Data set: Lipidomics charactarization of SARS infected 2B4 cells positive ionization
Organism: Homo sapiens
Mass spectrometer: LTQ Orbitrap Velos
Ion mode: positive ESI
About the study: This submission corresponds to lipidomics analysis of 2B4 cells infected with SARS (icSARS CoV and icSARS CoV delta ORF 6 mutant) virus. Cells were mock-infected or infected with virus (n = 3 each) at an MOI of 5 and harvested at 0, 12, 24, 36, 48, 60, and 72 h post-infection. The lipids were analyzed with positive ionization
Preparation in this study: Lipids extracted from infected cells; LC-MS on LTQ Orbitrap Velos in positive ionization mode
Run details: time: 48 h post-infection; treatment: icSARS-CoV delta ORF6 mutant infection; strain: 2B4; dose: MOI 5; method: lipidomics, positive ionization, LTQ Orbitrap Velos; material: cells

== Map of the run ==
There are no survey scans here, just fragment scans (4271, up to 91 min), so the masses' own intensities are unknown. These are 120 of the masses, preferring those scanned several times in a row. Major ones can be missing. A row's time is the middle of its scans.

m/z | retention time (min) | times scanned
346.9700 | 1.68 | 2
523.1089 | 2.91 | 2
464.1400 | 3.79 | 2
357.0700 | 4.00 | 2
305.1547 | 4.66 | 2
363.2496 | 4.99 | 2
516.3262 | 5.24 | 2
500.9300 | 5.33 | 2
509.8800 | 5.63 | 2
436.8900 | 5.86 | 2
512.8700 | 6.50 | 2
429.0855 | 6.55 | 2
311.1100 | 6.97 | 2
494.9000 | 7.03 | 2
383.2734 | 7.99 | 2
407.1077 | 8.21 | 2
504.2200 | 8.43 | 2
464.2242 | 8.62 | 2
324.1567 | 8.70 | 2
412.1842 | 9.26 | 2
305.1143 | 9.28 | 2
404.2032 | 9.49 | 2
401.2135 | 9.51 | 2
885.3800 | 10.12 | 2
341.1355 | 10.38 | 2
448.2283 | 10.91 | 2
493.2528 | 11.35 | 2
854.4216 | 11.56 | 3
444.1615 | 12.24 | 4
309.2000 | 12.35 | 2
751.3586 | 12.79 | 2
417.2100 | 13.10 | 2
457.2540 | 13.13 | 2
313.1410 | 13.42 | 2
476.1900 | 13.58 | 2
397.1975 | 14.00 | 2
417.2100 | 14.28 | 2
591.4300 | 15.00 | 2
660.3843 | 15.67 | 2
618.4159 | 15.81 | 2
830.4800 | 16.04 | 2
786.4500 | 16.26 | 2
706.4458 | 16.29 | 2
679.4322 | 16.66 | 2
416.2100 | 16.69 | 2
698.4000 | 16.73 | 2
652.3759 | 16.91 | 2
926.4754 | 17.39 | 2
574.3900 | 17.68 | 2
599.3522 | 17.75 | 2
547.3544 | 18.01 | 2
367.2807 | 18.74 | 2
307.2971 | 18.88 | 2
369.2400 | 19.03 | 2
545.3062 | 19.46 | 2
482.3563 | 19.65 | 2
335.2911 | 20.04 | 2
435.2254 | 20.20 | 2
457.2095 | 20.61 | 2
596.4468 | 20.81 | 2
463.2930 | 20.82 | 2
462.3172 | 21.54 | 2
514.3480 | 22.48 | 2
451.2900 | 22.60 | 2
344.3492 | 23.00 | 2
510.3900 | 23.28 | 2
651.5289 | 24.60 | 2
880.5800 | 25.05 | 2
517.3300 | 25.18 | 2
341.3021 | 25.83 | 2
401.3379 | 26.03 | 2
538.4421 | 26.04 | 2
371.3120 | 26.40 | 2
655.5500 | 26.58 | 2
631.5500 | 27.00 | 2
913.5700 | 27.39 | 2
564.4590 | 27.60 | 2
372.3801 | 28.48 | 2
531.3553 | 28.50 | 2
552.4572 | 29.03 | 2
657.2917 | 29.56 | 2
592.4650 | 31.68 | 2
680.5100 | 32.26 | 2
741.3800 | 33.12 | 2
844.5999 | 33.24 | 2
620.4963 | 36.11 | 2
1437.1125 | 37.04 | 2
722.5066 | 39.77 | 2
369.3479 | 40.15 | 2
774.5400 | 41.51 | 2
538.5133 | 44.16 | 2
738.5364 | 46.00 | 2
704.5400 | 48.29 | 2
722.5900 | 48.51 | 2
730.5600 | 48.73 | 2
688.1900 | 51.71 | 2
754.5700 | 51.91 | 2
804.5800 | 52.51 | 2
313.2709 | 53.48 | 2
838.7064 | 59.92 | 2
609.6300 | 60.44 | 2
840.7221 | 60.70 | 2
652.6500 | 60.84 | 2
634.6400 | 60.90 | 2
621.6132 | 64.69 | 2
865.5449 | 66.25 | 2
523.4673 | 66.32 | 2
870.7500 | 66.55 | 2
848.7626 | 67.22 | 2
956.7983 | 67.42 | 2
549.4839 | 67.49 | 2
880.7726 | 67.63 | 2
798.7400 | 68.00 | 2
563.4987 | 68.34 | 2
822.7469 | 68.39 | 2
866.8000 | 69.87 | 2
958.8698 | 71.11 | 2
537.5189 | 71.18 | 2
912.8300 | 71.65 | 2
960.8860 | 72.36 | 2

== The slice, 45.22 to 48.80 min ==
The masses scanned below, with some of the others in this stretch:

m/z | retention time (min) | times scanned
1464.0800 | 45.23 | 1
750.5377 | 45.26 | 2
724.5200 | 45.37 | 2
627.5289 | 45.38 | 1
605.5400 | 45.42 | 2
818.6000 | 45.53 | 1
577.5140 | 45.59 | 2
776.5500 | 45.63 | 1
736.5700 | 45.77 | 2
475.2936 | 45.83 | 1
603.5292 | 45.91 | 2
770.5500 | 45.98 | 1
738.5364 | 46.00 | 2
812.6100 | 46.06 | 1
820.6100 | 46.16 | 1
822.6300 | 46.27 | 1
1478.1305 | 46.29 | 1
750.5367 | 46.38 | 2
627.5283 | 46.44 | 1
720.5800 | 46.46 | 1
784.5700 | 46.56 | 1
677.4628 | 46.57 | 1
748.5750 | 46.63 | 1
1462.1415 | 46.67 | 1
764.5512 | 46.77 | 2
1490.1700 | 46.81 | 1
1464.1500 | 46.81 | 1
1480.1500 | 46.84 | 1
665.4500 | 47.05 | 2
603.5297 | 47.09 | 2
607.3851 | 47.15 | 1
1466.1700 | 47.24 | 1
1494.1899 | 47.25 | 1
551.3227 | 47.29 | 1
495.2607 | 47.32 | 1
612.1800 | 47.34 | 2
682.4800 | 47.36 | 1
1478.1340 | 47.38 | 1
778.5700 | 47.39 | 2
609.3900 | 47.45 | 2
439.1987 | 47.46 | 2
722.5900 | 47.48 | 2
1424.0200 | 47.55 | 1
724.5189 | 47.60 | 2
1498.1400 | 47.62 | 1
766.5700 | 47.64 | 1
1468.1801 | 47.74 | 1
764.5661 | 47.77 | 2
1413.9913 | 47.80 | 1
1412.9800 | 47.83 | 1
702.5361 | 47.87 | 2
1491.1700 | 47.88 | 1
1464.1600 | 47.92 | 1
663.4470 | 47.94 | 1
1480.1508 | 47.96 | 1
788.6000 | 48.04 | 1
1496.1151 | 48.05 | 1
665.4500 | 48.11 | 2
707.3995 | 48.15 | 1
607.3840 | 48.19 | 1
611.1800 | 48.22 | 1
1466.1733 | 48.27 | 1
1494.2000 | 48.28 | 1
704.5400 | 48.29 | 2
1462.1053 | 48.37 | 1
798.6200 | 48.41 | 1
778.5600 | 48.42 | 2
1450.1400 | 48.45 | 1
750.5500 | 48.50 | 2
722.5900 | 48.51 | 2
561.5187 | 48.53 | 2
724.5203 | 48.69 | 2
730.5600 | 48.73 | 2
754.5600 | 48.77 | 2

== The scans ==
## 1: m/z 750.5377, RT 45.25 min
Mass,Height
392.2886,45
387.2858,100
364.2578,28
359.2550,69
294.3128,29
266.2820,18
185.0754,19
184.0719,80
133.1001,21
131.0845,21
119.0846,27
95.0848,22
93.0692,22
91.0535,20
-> The ion is C43H77NO7P+. Class: Glycerophospholipids.
Annotated peaks: m/z 392.2886 C20H43NO4P+ | m/z 387.2858 C25H39O3+ | m/z 364.2578 C18H39NO4P+ | m/z 359.2550 C23H35O3+ | m/z 294.3128 C20H40N+ | m/z 266.2820 C18H36N+ | m/z 184.0719 C5H15NO4P+ | m/z 133.1001 C10H13+ | m/z 131.0845 C10H11+ | m/z 119.0846 C9H11+ | m/z 95.0848 C7H11+ | m/z 93.0692 C7H9+ | m/z 91.0535 C7H7+

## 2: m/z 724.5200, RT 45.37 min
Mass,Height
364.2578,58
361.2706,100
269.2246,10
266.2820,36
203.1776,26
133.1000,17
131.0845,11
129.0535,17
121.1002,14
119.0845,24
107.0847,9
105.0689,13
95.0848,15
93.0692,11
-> The ion is C41H75NO7P+. Class: Glycerophospholipids.
Annotated peaks: m/z 364.2578 C18H39NO4P+ | m/z 361.2706 C23H37O3+ | m/z 269.2246 C20H29+ | m/z 266.2820 C18H36N+ | m/z 203.1776 C15H23+ | m/z 133.1000 C10H13+ | m/z 131.0845 C10H11+ | m/z 129.0535 C6H9O3+ | m/z 121.1002 C9H13+ | m/z 119.0845 C9H11+ | m/z 107.0847 C8H11+ | m/z 105.0689 C8H9+ | m/z 95.0848 C7H11+ | m/z 93.0692 C7H9+

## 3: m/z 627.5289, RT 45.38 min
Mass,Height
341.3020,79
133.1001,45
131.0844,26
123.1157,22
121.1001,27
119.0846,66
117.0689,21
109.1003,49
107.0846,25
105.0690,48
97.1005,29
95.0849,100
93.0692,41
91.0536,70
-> Likely formula C41H72O5 ([M+H-H2O]+, ion C41H71O4+). Class: Glycerolipids.
Annotated peaks: m/z 341.3020 C21H41O3+ | m/z 133.1001 C10H13+ | m/z 131.0844 C10H11+ | m/z 123.1157 C9H15+ | m/z 121.1001 C9H13+ | m/z 119.0846 C9H11+ | m/z 117.0689 C9H9+ | m/z 109.1003 C8H13+ | m/z 107.0846 C8H11+ | m/z 105.0690 C8H9+ | m/z 97.1005 C7H13+ | m/z 95.0849 C7H11+ | m/z 93.0692 C7H9+ | m/z 91.0536 C7H7+

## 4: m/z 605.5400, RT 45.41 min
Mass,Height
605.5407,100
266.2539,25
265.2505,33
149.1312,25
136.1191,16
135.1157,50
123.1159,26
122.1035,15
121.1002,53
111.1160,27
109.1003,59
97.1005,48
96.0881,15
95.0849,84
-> By mass alone: 149.1312 C11H17+, 135.1157 C10H15+, 123.1159 C9H15+, 121.1002 C9H13+, 111.1160 C8H15+, 109.1003 C8H13+, 97.1005 C7H13+, 95.0849 C7H11+.

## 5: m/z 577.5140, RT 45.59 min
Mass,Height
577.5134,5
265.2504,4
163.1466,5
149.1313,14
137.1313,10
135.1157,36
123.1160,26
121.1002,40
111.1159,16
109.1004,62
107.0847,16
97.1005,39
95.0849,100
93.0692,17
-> The ion is C37H69O4+. Class: Glycerolipids.
Annotated peaks: m/z 577.5134 C37H69O4+ precursor | m/z 265.2504 C18H33O+ | m/z 163.1466 C12H19+ | m/z 149.1313 C11H17+ | m/z 137.1313 C10H17+ | m/z 135.1157 C10H15+ | m/z 123.1160 C9H15+ | m/z 121.1002 C9H13+ | m/z 111.1159 C8H15+ | m/z 109.1004 C8H13+ | m/z 107.0847 C8H11+ | m/z 97.1005 C7H13+ | m/z 95.0849 C7H11+ | m/z 93.0692 C7H9+

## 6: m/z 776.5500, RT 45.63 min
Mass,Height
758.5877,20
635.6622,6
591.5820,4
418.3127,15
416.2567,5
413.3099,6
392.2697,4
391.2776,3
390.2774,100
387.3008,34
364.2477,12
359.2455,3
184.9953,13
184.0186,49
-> Ion formula probably C45H79NO7P+. A better scan would help confirm this.
Annotated peaks: m/z 390.2774 C27H36NO+ | m/z 387.3008 C29H39+

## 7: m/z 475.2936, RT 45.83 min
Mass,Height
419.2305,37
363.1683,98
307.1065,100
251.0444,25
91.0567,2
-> Likely formula C28H43O4P ([M+H]+, ion C28H44O4P+). Class: Organic phosphoric acids and derivatives.
Structure candidates for C28H43O4P [M+H]+, most likely first: bis(2,4-ditert-butylphenyl) hydrogen phosphate, CC(C)(C)c1ccc(OP(=O)(O)Oc2ccc(C(C)(C)C)cc2C(C)(C)C)c(C(C)(C)C)c1, p=0.36 | none of these, p=0.64
Annotated peaks: m/z 419.2305 C24H36O4P+ loss of C4H8 | m/z 363.1683 C20H28O4P+ loss of C8H16 | m/z 307.1065 C16H20O4P+ loss of C12H24 | m/z 251.0444 C12H12O4P+

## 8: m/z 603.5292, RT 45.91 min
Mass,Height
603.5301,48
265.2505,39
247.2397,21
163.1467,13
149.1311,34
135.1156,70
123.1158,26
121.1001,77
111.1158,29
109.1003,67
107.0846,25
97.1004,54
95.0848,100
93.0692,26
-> Likely formula C39H72O5 ([M+H-H2O]+, ion C39H71O4+). Class: Glycerolipids.
Annotated peaks: m/z 603.5301 C39H71O4+ precursor | m/z 265.2505 C18H33O+ | m/z 247.2397 C18H31+ | m/z 163.1467 C12H19+ | m/z 149.1311 C11H17+ | m/z 135.1156 C10H15+ | m/z 123.1158 C9H15+ | m/z 121.1001 C9H13+ | m/z 111.1158 C8H15+ | m/z 109.1003 C8H13+ | m/z 107.0846 C8H11+ | m/z 97.1004 C7H13+ | m/z 95.0848 C7H11+ | m/z 93.0692 C7H9+

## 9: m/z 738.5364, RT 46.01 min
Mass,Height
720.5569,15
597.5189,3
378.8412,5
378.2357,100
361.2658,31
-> Ion formula probably C42H77NO7P+. A better scan would help confirm this.

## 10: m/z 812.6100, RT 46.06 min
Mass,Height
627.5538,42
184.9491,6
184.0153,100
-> Likely the lipid PC 38:3 (C46H86NO8P, [M+H]+). A better scan would help confirm this.
Annotated peaks: m/z 627.5538 C41H73NO3+• | m/z 184.0153 C7H7NO3P+

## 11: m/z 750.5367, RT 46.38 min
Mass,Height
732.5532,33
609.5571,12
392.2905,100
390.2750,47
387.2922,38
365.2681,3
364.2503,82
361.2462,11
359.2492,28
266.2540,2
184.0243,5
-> The ion is C43H77NO7P+. Class: Glycerophospholipids.
Annotated peaks: m/z 609.5571 C42H73O2+ loss of CH4NO5P | m/z 361.2462 C19H38O4P+

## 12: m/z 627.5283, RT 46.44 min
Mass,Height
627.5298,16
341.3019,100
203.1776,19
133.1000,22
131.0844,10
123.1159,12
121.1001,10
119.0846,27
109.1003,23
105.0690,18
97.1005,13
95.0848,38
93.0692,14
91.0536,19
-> Likely formula C41H72O5 ([M+H-H2O]+, ion C41H71O4+). Class: Glycerolipids.
Annotated peaks: m/z 627.5298 C41H71O4+ precursor | m/z 341.3019 C21H41O3+ | m/z 203.1776 C15H23+ | m/z 133.1000 C10H13+ | m/z 131.0844 C10H11+ | m/z 123.1159 C9H15+ | m/z 121.1001 C9H13+ | m/z 119.0846 C9H11+ | m/z 109.1003 C8H13+ | m/z 105.0690 C8H9+ | m/z 97.1005 C7H13+ | m/z 95.0848 C7H11+ | m/z 93.0692 C7H9+ | m/z 91.0536 C7H7+

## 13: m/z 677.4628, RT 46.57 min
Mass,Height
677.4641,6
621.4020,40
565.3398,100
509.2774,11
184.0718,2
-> Ion formula probably C43H66O4P+.
Annotated peaks: m/z 677.4641 C43H66O4P+ precursor | m/z 621.4020 C39H58O4P+ loss of C4H8 | m/z 565.3398 C35H50O4P+ loss of C8H16 | m/z 509.2774 C31H42O4P+ loss of C12H24

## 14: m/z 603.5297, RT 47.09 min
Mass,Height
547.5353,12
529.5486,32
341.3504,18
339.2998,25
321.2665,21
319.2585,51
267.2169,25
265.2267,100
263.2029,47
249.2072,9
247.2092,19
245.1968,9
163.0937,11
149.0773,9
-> The ion is C39H71O4+. A better scan would help confirm this.

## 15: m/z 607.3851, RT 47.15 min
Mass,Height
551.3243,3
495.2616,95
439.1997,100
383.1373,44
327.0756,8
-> Likely formula C38H55O4P ([M+H]+, ion C38H56O4P+). Class: Organic phosphoric acids and derivatives.
Structure candidates for C38H55O4P [M+H]+, most likely first: CC(C)(C)c1ccc(OP(=O)(Oc2ccc(C(C)(C)C)cc2C(C)(C)C)Oc2ccc(C(C)(C)C)cc2C(C)(C)C)cc1 (in silico), p=0.16 | (2-tert-butylphenyl) bis(2,4-ditert-butylphenyl) phosphate, CC(C)(C)c1ccc(OP(=O)(Oc2ccccc2C(C)(C)C)Oc2ccc(C(C)(C)C)cc2C(C)(C)C)c(C(C)(C)C)c1, p=0.04 | none of these, p=0.80
Annotated peaks: m/z 495.2616 C30H40O4P+ loss of C8H16 | m/z 439.1997 C26H32O4P+ loss of C12H24 | m/z 383.1373 C22H24O4P+ | m/z 327.0756 C18H16O4P+

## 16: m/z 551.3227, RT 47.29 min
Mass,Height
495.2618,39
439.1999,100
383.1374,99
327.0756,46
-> Tentatively bis(2,4-ditert-butylphenyl) phenyl phosphate, CC(C)(C)c1ccc(OP(=O)(Oc2ccccc2)Oc2ccc(C(C)(C)C)cc2C(C)(C)C)c(C(C)(C)C)c1 or a related isomer (C34H47O4P, [M+H]+). Class: Organic phosphoric acids and derivatives.
Structure candidates for C34H47O4P [M+H]+, most likely first: bis(2,4-ditert-butylphenyl) phenyl phosphate, CC(C)(C)c1ccc(OP(=O)(Oc2ccccc2)Oc2ccc(C(C)(C)C)cc2C(C)(C)C)c(C(C)(C)C)c1, p=0.34 | none of these, p=0.66
Annotated peaks: m/z 495.2618 C30H40O4P+ loss of C4H8 | m/z 439.1999 C26H32O4P+ loss of C8H16 | m/z 383.1374 C22H24O4P+ loss of C12H24 | m/z 327.0756 C18H16O4P+

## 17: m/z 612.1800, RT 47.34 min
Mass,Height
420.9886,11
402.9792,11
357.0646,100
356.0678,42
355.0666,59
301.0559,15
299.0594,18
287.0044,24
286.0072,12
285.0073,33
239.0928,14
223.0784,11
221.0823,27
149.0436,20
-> Likely siloxane background ion. A better scan would help confirm this.

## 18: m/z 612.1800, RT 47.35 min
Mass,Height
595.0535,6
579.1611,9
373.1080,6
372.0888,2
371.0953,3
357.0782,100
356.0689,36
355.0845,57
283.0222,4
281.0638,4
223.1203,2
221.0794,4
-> Likely siloxane background ion. A better scan would help confirm this.

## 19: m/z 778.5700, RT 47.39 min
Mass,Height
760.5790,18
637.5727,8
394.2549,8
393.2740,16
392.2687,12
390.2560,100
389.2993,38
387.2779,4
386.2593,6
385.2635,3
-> The ion is C45H81NO7P+. A better scan would help confirm this.

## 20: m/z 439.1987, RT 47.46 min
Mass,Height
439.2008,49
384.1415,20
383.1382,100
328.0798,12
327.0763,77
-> Likely formula C26H31O4P ([M+H]+, ion C26H32O4P+).
Annotated peaks: m/z 439.2008 C26H32O4P+ precursor | m/z 383.1382 C22H24O4P+ loss of C4H8 | m/z 327.0763 C18H16O4P+ loss of C8H16

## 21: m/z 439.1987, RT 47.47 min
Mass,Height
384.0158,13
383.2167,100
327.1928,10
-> Ion formula probably C26H32O4P+. A better scan would help confirm this.

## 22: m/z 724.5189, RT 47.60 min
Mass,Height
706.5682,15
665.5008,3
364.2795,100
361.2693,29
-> Ion formula probably C41H75NO7P+.

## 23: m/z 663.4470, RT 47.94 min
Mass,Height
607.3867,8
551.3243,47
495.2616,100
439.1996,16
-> Likely Tris(2,4-di-tert-butylphenyl)phosphate, CC(C)(C)c1ccc(OP(=O)(Oc2ccc(C(C)(C)C)cc2C(C)(C)C)Oc2ccc(C(C)(C)C)cc2C(C)(C)C)c(C(C)(C)C)c1 or a close isomer (C42H63O4P, [M+H]+). Class: Organic phosphoric acids and derivatives.
Structure candidates for C42H63O4P [M+H]+, most likely first: Tris(2,4-di-tert-butylphenyl)phosphate, CC(C)(C)c1ccc(OP(=O)(Oc2ccc(C(C)(C)C)cc2C(C)(C)C)Oc2ccc(C(C)(C)C)cc2C(C)(C)C)c(C(C)(C)C)c1, p=0.40 | tris(3,5-ditert-butylphenyl) phosphate, CC(C)(C)c1cc(OP(=O)(Oc2cc(C(C)(C)C)cc(C(C)(C)C)c2)Oc2cc(C(C)(C)C)cc(C(C)(C)C)c2)cc(C(C)(C)C)c1, p=0.04 | none of these, p=0.56
Annotated peaks: m/z 607.3867 C38H56O4P+ loss of C4H8 | m/z 551.3243 C34H48O4P+ loss of C8H16 | m/z 495.2616 C30H40O4P+ loss of C12H24 | m/z 439.1996 C26H32O4P+

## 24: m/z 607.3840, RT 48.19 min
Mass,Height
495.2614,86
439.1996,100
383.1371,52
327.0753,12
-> Likely formula C38H55O4P ([M+H]+, ion C38H56O4P+).
Structure candidates for C38H55O4P [M+H]+, most likely first: CC(C)(C)c1ccc(OP(=O)(Oc2ccc(C(C)(C)C)cc2C(C)(C)C)Oc2ccc(C(C)(C)C)cc2C(C)(C)C)cc1 (in silico), p=0.16 | (2-tert-butylphenyl) bis(2,4-ditert-butylphenyl) phosphate, CC(C)(C)c1ccc(OP(=O)(Oc2ccccc2C(C)(C)C)Oc2ccc(C(C)(C)C)cc2C(C)(C)C)c(C(C)(C)C)c1, p=0.04 | none of these, p=0.80
Annotated peaks: m/z 495.2614 C30H40O4P+ loss of C8H16 | m/z 439.1996 C26H32O4P+ loss of C12H24 | m/z 383.1371 C22H24O4P+ | m/z 327.0753 C18H16O4P+

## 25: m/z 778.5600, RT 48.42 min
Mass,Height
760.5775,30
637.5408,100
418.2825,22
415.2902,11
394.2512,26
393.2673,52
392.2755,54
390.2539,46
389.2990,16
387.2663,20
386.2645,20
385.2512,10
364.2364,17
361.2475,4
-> Ion formula probably C45H79NO7P+. The selected precursor is its M+2 isotope peak.

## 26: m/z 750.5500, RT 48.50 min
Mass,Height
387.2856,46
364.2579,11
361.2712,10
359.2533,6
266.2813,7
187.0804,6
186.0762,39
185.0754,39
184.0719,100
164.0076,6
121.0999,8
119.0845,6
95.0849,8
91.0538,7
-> By mass alone: 121.0999 C9H13+, 119.0845 C9H11+, 95.0849 C7H11+, 91.0538 C7H7+.

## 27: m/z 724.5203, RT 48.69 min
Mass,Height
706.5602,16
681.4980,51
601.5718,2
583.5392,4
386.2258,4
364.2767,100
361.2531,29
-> Ion formula probably C41H75NO7P+. A better scan would help confirm this.

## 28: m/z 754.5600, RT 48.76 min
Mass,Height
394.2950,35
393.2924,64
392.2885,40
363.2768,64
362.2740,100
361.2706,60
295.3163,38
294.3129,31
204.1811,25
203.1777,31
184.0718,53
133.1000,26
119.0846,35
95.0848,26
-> By mass alone: 133.1000 C10H13+, 119.0846 C9H11+, 95.0848 C7H11+.

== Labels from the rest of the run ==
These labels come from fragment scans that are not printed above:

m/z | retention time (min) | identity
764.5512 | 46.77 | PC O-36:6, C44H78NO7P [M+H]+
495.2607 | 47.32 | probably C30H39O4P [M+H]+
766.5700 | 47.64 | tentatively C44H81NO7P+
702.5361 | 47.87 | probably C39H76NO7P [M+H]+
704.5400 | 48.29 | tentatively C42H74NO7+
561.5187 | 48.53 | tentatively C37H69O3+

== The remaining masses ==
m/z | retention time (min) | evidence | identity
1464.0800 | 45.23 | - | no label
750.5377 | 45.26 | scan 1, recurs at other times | C43H77NO7P+ (perhaps background, or a peak's tail)
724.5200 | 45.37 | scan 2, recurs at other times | C41H75NO7P+ (perhaps background, or a peak's tail)
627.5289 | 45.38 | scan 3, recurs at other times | probably C41H72O5 [M+H-H2O]+ (perhaps background, or a peak's tail)
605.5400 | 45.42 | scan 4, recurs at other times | no label (perhaps background, or a peak's tail)
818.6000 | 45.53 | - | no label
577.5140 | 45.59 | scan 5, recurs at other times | C37H69O4+ (perhaps background, or a peak's tail)
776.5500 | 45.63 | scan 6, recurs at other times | tentatively C45H79NO7P+ (perhaps background, or a peak's tail)
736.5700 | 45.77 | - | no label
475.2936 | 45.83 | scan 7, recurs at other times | probably C28H43O4P [M+H]+ (perhaps background, or a peak's tail)
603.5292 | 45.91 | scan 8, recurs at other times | probably C39H72O5 [M+H-H2O]+ (perhaps background, or a peak's tail)
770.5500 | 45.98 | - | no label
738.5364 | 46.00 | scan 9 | tentatively C42H77NO7P+
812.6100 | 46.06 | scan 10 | likely PC 38:3, C46H86NO8P [M+H]+
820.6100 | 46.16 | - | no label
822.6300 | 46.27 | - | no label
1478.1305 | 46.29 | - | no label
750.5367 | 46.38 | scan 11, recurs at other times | C43H77NO7P+ (perhaps background, or a peak's tail)
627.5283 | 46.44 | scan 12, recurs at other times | probably C41H72O5 [M+H-H2O]+ (perhaps background, or a peak's tail)
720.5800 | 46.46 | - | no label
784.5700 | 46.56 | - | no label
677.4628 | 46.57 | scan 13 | tentatively C43H66O4P+
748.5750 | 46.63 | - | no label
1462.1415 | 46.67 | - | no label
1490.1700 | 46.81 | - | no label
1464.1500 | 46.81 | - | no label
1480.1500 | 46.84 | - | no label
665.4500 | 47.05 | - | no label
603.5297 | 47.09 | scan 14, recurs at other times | probably C39H71O4+ (perhaps background, or a peak's tail)
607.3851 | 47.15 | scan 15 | probably C38H55O4P [M+H]+
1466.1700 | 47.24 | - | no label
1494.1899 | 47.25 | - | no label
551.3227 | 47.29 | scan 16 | tentatively bis(2,4-ditert-butylphenyl) phenyl phosphate or an isomer, C34H47O4P [M+H]+, usually a lab contaminant
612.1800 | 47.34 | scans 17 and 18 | probably a siloxane background ion
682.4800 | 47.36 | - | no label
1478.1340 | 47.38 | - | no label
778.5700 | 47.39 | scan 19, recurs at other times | probably C45H81NO7P+ (perhaps background, or a peak's tail)
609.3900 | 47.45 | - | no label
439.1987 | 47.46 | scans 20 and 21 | probably C26H31O4P [M+H]+
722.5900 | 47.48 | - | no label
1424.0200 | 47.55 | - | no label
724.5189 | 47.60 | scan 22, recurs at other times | tentatively C41H75NO7P+ (perhaps background, or a peak's tail)
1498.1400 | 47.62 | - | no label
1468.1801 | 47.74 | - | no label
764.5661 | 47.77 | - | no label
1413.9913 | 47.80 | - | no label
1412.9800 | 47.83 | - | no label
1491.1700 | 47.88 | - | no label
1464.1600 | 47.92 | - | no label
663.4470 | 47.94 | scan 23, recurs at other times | likely Tris(2,4-di-tert-butylphenyl)phosphate or an isomer, C42H63O4P [M+H]+, usually a lab contaminant (perhaps background, or a peak's tail)
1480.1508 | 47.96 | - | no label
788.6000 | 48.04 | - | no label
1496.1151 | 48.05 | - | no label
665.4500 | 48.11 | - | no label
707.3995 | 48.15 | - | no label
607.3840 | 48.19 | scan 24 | probably C38H55O4P [M+H]+
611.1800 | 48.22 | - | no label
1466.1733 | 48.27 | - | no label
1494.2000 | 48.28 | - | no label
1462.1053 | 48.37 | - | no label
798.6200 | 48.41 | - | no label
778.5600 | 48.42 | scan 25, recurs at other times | perhaps an isotope peak of C45H79NO7P+ (perhaps background, or a peak's tail)
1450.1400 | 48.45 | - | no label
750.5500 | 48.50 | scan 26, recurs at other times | no label (perhaps background, or a peak's tail)
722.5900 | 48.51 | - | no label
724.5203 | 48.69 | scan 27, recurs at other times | tentatively C41H75NO7P+ (perhaps background, or a peak's tail)
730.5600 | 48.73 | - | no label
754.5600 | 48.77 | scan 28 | no label